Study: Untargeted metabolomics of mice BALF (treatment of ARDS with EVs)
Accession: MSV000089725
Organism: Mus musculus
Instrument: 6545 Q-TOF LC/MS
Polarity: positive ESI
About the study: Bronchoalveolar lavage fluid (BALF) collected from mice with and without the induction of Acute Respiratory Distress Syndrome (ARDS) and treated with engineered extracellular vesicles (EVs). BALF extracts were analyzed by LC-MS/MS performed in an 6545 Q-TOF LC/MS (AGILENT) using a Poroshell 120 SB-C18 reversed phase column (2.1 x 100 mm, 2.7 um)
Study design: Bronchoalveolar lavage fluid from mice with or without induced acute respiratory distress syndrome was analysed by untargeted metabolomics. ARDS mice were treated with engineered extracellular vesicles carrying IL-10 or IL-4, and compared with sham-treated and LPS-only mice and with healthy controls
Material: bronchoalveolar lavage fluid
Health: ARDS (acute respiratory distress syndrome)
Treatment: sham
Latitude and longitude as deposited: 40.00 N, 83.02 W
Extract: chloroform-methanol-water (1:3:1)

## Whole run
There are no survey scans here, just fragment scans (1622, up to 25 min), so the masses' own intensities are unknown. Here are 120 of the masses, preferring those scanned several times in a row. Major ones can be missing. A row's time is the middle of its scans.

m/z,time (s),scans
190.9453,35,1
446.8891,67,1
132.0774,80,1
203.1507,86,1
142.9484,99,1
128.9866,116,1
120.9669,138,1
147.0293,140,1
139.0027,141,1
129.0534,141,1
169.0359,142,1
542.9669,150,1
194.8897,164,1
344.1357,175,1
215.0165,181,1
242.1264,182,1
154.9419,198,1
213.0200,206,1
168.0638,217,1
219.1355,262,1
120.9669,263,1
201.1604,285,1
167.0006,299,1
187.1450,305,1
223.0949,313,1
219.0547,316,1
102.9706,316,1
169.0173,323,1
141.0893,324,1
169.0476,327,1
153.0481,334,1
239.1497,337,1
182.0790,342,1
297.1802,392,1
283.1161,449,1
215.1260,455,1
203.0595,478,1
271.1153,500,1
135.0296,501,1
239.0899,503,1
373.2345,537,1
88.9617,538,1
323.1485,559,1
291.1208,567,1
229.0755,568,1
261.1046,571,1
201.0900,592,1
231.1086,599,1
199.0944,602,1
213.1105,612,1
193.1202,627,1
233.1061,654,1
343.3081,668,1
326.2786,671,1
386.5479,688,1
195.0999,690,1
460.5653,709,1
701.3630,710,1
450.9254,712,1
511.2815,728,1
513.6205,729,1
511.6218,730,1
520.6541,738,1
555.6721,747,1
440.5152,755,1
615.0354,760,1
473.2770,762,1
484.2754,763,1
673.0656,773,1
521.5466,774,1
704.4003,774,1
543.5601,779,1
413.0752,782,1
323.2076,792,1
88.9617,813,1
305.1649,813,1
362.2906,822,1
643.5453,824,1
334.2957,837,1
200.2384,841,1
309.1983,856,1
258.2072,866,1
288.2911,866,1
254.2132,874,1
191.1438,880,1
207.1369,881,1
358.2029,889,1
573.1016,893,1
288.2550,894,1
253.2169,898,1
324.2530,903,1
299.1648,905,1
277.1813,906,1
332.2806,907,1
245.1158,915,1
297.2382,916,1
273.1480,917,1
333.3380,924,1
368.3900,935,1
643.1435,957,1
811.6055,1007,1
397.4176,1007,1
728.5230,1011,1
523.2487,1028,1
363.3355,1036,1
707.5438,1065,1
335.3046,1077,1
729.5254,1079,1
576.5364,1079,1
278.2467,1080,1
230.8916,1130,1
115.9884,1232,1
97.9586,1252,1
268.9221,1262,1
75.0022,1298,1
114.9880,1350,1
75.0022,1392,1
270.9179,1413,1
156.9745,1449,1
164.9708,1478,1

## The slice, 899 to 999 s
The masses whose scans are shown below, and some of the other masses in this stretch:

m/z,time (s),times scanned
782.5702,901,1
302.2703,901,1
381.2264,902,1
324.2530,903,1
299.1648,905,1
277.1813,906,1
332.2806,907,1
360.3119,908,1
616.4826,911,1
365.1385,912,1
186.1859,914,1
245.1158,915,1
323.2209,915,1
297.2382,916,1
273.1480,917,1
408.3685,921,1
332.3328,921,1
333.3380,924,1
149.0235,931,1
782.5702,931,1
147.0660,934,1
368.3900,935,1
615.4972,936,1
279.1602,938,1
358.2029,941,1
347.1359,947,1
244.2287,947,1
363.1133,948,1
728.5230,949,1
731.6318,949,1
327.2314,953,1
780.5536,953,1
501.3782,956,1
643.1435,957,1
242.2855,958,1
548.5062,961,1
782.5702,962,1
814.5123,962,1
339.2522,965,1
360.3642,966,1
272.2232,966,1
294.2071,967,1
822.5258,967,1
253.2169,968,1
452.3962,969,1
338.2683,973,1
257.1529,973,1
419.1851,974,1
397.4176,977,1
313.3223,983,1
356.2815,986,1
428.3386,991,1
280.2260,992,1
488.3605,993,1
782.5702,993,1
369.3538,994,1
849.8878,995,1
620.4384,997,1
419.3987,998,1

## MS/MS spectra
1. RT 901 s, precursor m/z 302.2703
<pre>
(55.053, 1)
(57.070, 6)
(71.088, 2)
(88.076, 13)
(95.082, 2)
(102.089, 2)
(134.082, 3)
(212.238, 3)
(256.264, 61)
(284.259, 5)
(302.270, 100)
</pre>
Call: Ion C17H36NO3+, likely [M+H]+ of C17H35NO3; structure open. Confidence 0.98. Class: Carboxylic acids and derivatives.
Annotated peaks:
  m/z 302.270 C17H36NO3+ precursor
  m/z 284.259 C17H34NO2+ (loss of H2O)
  m/z 256.264 C16H34NO+ (loss of CH2O2)
  m/z 212.238 C14H30N+ (loss of C3H6O3)
  m/z 134.082 C5H12NO3+
  m/z 88.076 C4H10NO+
  m/z 57.070 C4H9+

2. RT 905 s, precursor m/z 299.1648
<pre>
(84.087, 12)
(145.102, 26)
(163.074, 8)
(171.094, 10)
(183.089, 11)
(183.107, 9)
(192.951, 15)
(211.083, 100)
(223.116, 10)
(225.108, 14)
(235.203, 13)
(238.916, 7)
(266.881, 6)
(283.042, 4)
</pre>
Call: Best ion formula, uncertain: C17H24NaO3+. This ion alone may not settle the call. Some main peaks are unassigned, so the spectrum may be mixed.

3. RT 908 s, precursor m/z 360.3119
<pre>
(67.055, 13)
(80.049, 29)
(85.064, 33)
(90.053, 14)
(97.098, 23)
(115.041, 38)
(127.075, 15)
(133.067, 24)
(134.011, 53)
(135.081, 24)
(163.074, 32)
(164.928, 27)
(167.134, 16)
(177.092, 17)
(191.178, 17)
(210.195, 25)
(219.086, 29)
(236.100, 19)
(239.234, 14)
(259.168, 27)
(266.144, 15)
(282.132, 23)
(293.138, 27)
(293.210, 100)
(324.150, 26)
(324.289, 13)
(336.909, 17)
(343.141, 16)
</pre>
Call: Losses from the precursor: 2 H2O to 324.289.

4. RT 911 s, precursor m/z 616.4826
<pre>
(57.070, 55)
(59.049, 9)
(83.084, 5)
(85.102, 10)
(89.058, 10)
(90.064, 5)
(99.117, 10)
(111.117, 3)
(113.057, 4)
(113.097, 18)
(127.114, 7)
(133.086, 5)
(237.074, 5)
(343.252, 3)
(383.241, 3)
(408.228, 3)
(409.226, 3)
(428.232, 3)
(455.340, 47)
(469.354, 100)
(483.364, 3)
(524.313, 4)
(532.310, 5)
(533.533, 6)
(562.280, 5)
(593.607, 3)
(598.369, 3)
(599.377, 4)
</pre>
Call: Best ion formula, uncertain: C34H66NO8+. Confidence 0.58.
Candidates for C34H62O8 [M+NH4]+, with the chance of each:
  CCCCCCCC(=O)OCC(COC(=O)CCCCC)(COC(=O)CCCCCC)COC(=O)CCCCCCC (0.21)
  something else (0.79)
Annotated peaks:
  m/z 469.354 C27H49O6+
  m/z 455.340 C26H47O6+
  m/z 113.097 C7H13O+
  m/z 99.117 C7H15+
  m/z 85.102 C6H13+
  m/z 59.049 C3H7O+
  m/z 57.070 C4H9+

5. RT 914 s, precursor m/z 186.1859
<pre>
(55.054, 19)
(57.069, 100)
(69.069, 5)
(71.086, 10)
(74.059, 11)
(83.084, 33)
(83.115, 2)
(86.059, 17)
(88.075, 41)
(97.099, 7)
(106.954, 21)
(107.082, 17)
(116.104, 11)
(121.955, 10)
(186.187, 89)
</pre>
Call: Ion C11H24NO+, likely [M+H]+ of C11H23NO; structure open. Confidence 0.96.
Candidates for C11H23NO [M+H]+, with the chance of each:
  undecanamide, CCCCCCCCCCC(N)=O (0.16)
  something else (0.84)
Annotated peaks:
  m/z 186.187 C11H24NO+ precursor
  m/z 88.075 C4H10NO+ (loss of C7H14)
  m/z 83.084 C6H11+
  m/z 71.086 C5H11+
  m/z 69.069 C5H9+
  m/z 57.069 C4H9+
  m/z 55.054 C4H7+

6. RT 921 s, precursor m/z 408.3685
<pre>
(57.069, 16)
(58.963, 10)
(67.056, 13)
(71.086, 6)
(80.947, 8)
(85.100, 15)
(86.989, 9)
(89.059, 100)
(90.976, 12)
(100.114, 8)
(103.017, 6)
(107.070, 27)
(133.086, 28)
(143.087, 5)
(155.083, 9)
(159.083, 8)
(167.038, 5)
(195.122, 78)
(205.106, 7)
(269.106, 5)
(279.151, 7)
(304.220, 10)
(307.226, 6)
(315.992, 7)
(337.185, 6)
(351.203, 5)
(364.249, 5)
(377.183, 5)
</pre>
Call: Ion C22H50NO5+, likely [M+NH4]+ of C22H46O5; structure open. A better scan would help confirm this. Confidence 0.78.
Candidates for C22H46O5 [M+NH4]+, with the chance of each:
  2-[2-[2-(2-tetradecoxyethoxy)ethoxy]ethoxy]ethanol, CCCCCCCCCCCCCCOCCOCCOCCOCCO (0.24)
  something else (0.76)
Annotated peaks:
  m/z 195.122 C8H19O5+
  m/z 107.070 C4H11O3+
  m/z 71.086 C5H11+
  m/z 57.069 C4H9+

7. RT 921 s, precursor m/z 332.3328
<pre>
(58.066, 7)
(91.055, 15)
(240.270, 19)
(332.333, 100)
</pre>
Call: Benzyl-dimethyl-tetradecylammonium, CCCCCCCCCCCCCC[N+](C)(C)Cc1ccccc1 or a close isomer (C23H42N, [M]+). Confidence 0.97.
Annotated peaks:
  m/z 332.333 C23H42N+ precursor
  m/z 240.270 C16H34N+ (loss of C7H8)
  m/z 91.055 C7H7+
  m/z 58.066 C3H8N+

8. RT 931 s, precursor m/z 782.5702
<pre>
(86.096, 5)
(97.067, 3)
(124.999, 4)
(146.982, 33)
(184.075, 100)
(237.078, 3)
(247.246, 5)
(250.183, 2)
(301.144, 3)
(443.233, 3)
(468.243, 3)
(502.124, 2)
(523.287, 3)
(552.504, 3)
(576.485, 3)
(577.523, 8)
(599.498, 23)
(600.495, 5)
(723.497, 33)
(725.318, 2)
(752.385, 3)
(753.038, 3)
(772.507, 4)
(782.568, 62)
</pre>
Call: Ion formula C42H82NNaO8P+; adduct and structure open. Confidence 0.97.
Annotated peaks:
  m/z 782.568 C42H82NNaO8P+ precursor
  m/z 723.497 C39H73NaO8P+ (loss of C3H9N)
  m/z 600.495 C36H67NNaO4+
  m/z 146.982 C2H5NaO4P+
  m/z 86.096 C5H12N+

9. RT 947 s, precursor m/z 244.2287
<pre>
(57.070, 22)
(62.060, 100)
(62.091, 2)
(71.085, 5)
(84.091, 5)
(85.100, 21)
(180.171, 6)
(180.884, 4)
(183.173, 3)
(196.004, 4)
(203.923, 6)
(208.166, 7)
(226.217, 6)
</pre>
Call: Lipid: NAE 12:0 (C14H29NO2, [M+H]+).
Annotated peaks:
  m/z 226.217 C14H28NO+ (loss of H2O)
  m/z 71.085 C5H11+
  m/z 62.060 C2H8NO+
  m/z 57.070 C4H9+

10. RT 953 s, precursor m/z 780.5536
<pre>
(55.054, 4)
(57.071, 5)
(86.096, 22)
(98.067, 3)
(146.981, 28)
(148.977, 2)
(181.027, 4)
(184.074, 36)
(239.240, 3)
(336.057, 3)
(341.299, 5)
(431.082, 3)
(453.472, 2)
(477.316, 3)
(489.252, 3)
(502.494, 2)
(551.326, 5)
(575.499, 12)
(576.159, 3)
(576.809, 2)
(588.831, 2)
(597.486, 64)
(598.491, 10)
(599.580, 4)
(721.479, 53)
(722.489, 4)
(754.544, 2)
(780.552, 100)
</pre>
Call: Ion C42H80NNaO8P+, likely [M+Na]+ of C42H80NO8P; structure open. Confidence 0.94.
Annotated peaks:
  m/z 780.552 C42H80NNaO8P+ precursor
  m/z 721.479 C39H71NaO8P+ (loss of C3H9N)
  m/z 599.580 C41H75O2+
  m/z 146.981 C2H5NaO4P+
  m/z 86.096 C5H12N+
  m/z 57.071 C4H9+
  m/z 55.054 C4H7+

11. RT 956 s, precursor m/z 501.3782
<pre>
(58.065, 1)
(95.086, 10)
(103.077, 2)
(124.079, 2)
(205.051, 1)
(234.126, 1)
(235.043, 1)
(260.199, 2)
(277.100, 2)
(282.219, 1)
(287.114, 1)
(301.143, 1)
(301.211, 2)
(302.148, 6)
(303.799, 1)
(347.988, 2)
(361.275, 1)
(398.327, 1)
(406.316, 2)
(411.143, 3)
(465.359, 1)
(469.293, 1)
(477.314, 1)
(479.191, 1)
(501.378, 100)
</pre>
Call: Best ion formula, uncertain: C26H54NaO7+. This ion alone may not settle the call.

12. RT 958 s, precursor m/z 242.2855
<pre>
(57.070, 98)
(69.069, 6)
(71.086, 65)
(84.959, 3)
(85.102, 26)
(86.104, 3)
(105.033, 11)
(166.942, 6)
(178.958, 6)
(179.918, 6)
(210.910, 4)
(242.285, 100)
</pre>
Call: Ion formula C16H36N+; adduct and structure open. Confidence 1.00.
Annotated peaks:
  m/z 242.285 C16H36N+ precursor
  m/z 85.102 C6H13+
  m/z 71.086 C5H11+
  m/z 57.070 C4H9+

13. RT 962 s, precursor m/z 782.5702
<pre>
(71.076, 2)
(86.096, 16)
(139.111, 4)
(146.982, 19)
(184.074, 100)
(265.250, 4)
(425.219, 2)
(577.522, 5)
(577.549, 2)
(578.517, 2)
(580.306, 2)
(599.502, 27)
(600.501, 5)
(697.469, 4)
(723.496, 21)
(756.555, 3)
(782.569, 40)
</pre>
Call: Ion formula C42H82NNaO8P+; adduct and structure open. Confidence 0.97.
Annotated peaks:
  m/z 782.569 C42H82NNaO8P+ precursor
  m/z 723.496 C39H73NaO8P+ (loss of C3H9N)
  m/z 146.982 C2H5NaO4P+
  m/z 86.096 C5H12N+

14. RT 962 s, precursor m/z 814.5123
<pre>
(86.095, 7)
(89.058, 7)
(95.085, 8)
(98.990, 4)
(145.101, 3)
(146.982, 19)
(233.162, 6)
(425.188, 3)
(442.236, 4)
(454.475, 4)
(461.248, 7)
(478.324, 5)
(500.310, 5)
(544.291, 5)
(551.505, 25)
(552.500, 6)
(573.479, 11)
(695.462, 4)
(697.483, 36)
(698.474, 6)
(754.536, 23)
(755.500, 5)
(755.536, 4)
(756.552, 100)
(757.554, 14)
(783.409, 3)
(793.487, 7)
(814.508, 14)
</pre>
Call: Not annotated.

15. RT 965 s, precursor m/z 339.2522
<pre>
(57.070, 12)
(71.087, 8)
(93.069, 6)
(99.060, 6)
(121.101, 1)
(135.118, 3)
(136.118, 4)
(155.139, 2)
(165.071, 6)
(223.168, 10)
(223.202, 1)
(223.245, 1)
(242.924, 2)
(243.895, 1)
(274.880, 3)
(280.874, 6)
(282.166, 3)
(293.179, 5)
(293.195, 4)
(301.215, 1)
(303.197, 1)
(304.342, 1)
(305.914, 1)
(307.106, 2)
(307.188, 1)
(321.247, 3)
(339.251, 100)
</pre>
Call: No confident match or formula.

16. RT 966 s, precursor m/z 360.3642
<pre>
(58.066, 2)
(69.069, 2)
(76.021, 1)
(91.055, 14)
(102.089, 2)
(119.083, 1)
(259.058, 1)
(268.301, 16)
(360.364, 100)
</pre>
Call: Ion formula C25H46N+; adduct and structure open. Confidence 1.00. Class: Benzene and substituted derivatives.
Annotated peaks:
  m/z 360.364 C25H46N+ precursor
  m/z 268.301 C18H38N+ (loss of C7H8)
  m/z 91.055 C7H7+
  m/z 69.069 C5H9+
  m/z 58.066 C3H8N+

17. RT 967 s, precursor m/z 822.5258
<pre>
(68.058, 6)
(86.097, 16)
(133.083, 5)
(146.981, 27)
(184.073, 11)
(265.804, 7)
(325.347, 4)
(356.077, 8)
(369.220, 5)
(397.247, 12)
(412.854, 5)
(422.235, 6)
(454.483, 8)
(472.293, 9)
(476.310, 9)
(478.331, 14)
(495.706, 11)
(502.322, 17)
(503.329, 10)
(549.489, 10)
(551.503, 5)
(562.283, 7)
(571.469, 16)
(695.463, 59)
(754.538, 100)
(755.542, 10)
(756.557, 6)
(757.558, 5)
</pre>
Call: Best ion formula, uncertain: C45H77NO10P+. This spectrum alone may not be enough to confirm it. Confidence 0.65.
Annotated peaks:
  m/z 695.463 C39H68O8P+
  m/z 571.469 C37H63O4+
  m/z 551.503 C35H67O4+
  m/z 549.489 C35H65O4+
  m/z 503.329 C30H48O4P+
  m/z 502.322 C30H47O4P+•
  m/z 476.310 C24H47NO6P+
  m/z 422.235 C26H32NO4+
  m/z 397.247 C21H35NO6+•
  m/z 325.347 C22H45O+
  m/z 184.073 C5H15NO4P+
  m/z 86.097 C5H12N+

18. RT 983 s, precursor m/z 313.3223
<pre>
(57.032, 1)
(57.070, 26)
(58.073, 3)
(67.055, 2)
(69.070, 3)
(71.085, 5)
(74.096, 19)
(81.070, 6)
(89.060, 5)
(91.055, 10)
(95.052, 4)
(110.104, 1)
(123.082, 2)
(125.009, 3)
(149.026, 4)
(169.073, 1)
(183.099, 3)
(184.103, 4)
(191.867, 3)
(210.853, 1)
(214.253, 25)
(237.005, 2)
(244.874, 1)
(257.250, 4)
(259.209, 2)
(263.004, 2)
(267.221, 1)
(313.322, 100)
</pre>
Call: Ion C19H41N2O+, likely [M+H]+ of C19H40N2O; structure open. Confidence 0.92.
Annotated peaks:
  m/z 313.322 C19H41N2O+ precursor
  m/z 214.253 C14H32N+ (loss of C5H9NO)
  m/z 91.055 C7H7+
  m/z 81.070 C6H9+
  m/z 74.096 C4H12N+
  m/z 71.085 C5H11+
  m/z 69.070 C5H9+
  m/z 67.055 C5H7+
  m/z 57.070 C4H9+

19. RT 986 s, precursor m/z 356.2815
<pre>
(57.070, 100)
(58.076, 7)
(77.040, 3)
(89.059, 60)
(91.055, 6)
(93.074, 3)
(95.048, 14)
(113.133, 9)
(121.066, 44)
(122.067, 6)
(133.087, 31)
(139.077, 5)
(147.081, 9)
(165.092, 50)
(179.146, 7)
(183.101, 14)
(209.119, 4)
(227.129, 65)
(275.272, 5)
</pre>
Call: Ion formula C20H38NO4+; adduct and structure open. Confidence 1.00. Class: Benzene and substituted derivatives.
Annotated peaks:
  m/z 227.129 C12H19O4+
  m/z 183.101 C10H15O3+
  m/z 165.092 C10H13O2+
  m/z 147.081 C10H11O+
  m/z 113.133 C8H17+
  m/z 91.055 C7H7+
  m/z 57.070 C4H9+

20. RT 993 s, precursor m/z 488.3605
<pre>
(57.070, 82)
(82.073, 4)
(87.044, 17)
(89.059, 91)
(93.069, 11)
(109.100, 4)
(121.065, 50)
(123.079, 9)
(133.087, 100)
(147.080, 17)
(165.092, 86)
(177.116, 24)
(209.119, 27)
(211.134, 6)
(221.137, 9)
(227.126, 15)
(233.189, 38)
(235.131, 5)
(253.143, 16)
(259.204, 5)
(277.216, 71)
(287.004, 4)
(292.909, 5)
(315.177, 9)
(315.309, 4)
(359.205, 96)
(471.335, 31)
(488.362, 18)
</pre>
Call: Ion formula C26H50NO7+; adduct and structure open. Confidence 1.00.
Annotated peaks:
  m/z 488.362 C26H50NO7+ precursor
  m/z 471.335 C26H47O7+ (loss of NH3)
  m/z 359.205 C18H31O7+
  m/z 259.204 C18H27O+
  m/z 253.143 C14H21O4+
  m/z 233.189 C16H25O+
  m/z 211.134 C12H19O3+
  m/z 209.119 C15H15N+•
  m/z 177.116 C11H15NO+•
  m/z 147.080 C10H11O+
  m/z 123.079 C8H11O+
  m/z 121.065 C8H9O+
  m/z 93.069 C7H9+
  m/z 87.044 C4H7O2+
  m/z 57.070 C4H9+

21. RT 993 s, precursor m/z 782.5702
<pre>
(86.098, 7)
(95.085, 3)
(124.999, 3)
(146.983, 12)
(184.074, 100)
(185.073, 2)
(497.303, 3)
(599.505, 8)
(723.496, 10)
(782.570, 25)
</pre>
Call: Ion formula C42H82NNaO8P+; adduct and structure open. Confidence 0.97. Class: Glycerophospholipids.
Annotated peaks:
  m/z 782.570 C42H82NNaO8P+ precursor
  m/z 723.496 C39H73NaO8P+ (loss of C3H9N)

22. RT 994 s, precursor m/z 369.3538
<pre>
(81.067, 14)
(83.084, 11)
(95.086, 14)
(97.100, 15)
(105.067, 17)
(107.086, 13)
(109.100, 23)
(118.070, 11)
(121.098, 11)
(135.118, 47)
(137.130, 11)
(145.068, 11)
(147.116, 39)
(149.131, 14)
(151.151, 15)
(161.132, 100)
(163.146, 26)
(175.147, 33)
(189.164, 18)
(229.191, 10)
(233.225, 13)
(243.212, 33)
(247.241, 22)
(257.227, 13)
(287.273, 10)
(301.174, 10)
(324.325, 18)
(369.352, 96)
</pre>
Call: Ion formula C27H45+; adduct and structure open. Confidence 1.00.
Annotated peaks:
  m/z 369.352 C27H45+ precursor
  m/z 287.273 C21H35+ (loss of C6H10)
  m/z 257.227 C19H29+
  m/z 247.241 C18H31+
  m/z 243.212 C18H27+
  m/z 233.225 C17H29+
  m/z 189.164 C14H21+
  m/z 175.147 C13H19+
  m/z 161.132 C12H17+
  m/z 147.116 C11H15+
  m/z 107.086 C8H11+
  m/z 95.086 C7H11+
  m/z 83.084 C6H11+

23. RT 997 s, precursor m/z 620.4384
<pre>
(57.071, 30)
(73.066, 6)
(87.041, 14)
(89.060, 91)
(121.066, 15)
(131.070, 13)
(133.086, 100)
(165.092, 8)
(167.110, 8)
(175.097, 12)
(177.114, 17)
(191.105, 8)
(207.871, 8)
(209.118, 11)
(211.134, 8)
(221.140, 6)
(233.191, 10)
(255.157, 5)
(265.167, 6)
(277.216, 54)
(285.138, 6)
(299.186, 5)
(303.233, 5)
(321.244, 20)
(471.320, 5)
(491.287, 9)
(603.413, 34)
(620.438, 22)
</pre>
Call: Ion formula C32H62NO10+; adduct and structure open. Confidence 0.99.
Annotated peaks:
  m/z 620.438 C32H62NO10+ precursor
  m/z 603.413 C32H59O10+ (loss of NH3)
  m/z 491.287 C24H43O10+
  m/z 303.233 C20H31O2+
  m/z 299.186 C16H27O5+
  m/z 277.216 C18H29O2+
  m/z 255.157 C14H23O4+
  m/z 233.191 C16H25O+
  m/z 221.140 C10H21O5+
  m/z 211.134 C12H19O3+
  m/z 209.118 C12H17O3+
  m/z 177.114 C11H15NO+•
  m/z 175.097 C8H15O4+
  m/z 165.092 C10H13O2+
  m/z 133.086 C6H13O3+
  m/z 131.070 C6H11O3+
  m/z 121.066 C8H9O+
  m/z 89.060 C4H9O2+
  m/z 73.066 C4H9O+
  m/z 57.071 C4H9+

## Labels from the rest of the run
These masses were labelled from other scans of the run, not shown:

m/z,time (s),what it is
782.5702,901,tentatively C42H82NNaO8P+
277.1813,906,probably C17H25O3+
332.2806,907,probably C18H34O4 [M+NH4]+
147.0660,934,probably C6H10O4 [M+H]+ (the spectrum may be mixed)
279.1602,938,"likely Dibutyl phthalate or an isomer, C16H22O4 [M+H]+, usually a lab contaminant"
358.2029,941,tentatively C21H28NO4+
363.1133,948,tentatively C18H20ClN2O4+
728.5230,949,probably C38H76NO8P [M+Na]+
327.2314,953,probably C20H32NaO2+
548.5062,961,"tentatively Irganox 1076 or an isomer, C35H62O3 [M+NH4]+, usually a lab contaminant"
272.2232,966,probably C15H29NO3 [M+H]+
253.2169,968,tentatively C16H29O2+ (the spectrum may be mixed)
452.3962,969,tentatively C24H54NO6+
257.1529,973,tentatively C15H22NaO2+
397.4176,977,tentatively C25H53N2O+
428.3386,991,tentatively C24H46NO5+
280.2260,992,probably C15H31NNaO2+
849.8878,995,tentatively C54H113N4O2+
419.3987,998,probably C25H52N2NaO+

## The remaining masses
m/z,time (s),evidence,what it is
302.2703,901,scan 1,probably C17H35NO3 [M+H]+
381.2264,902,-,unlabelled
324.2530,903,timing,probably [M+Na]+ of the molecule that gives 302.2703 (C17H35NO3)
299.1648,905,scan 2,tentatively C17H24NaO3+ (the spectrum may be mixed)
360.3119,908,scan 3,unlabelled
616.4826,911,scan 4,tentatively C34H66NO8+
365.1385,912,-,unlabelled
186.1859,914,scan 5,probably C11H23NO [M+H]+
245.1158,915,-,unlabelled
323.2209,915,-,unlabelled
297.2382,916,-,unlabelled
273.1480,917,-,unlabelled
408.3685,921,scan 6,probably C22H46O5 [M+NH4]+
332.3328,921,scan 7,"Benzyl-dimethyl-tetradecylammonium or an isomer, C23H42N [M]+, usually a lab contaminant"
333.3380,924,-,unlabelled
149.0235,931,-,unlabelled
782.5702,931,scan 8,C42H82NNaO8P+
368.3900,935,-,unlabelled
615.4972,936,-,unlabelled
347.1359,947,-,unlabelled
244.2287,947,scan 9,"NAE 12:0, C14H29NO2 [M+H]+"
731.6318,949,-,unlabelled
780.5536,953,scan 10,probably C42H80NO8P [M+Na]+
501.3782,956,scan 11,tentatively C26H54NaO7+
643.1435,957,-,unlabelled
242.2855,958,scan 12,C16H36N+
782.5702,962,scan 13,C42H82NNaO8P+
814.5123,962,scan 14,unlabelled
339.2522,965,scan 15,unlabelled
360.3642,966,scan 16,C25H46N+
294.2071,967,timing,probably [M+Na]+ of the molecule that gives 272.2232 (C15H29NO3)
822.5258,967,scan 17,tentatively C45H77NO10P+
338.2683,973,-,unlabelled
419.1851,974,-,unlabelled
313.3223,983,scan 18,probably C19H40N2O [M+H]+
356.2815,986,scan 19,"C20H38NO4+, in a PEG-type series, so probably a contaminant"
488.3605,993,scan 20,"C26H50NO7+, in a PEG-type series, so probably a contaminant"
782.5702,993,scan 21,C42H82NNaO8P+
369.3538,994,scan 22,C27H45+
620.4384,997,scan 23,"C32H62NO10+, in a PEG-type series, so probably a contaminant"

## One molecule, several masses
- At 901 s, 2 masses probably come from one molecule, C17H35NO3: 302.2703 [M+H]+ and 324.2530 [M+Na]+.
- At 966 s, 2 masses probably come from one molecule, C15H29NO3: 272.2232 [M+H]+ and 294.2071 [M+Na]+.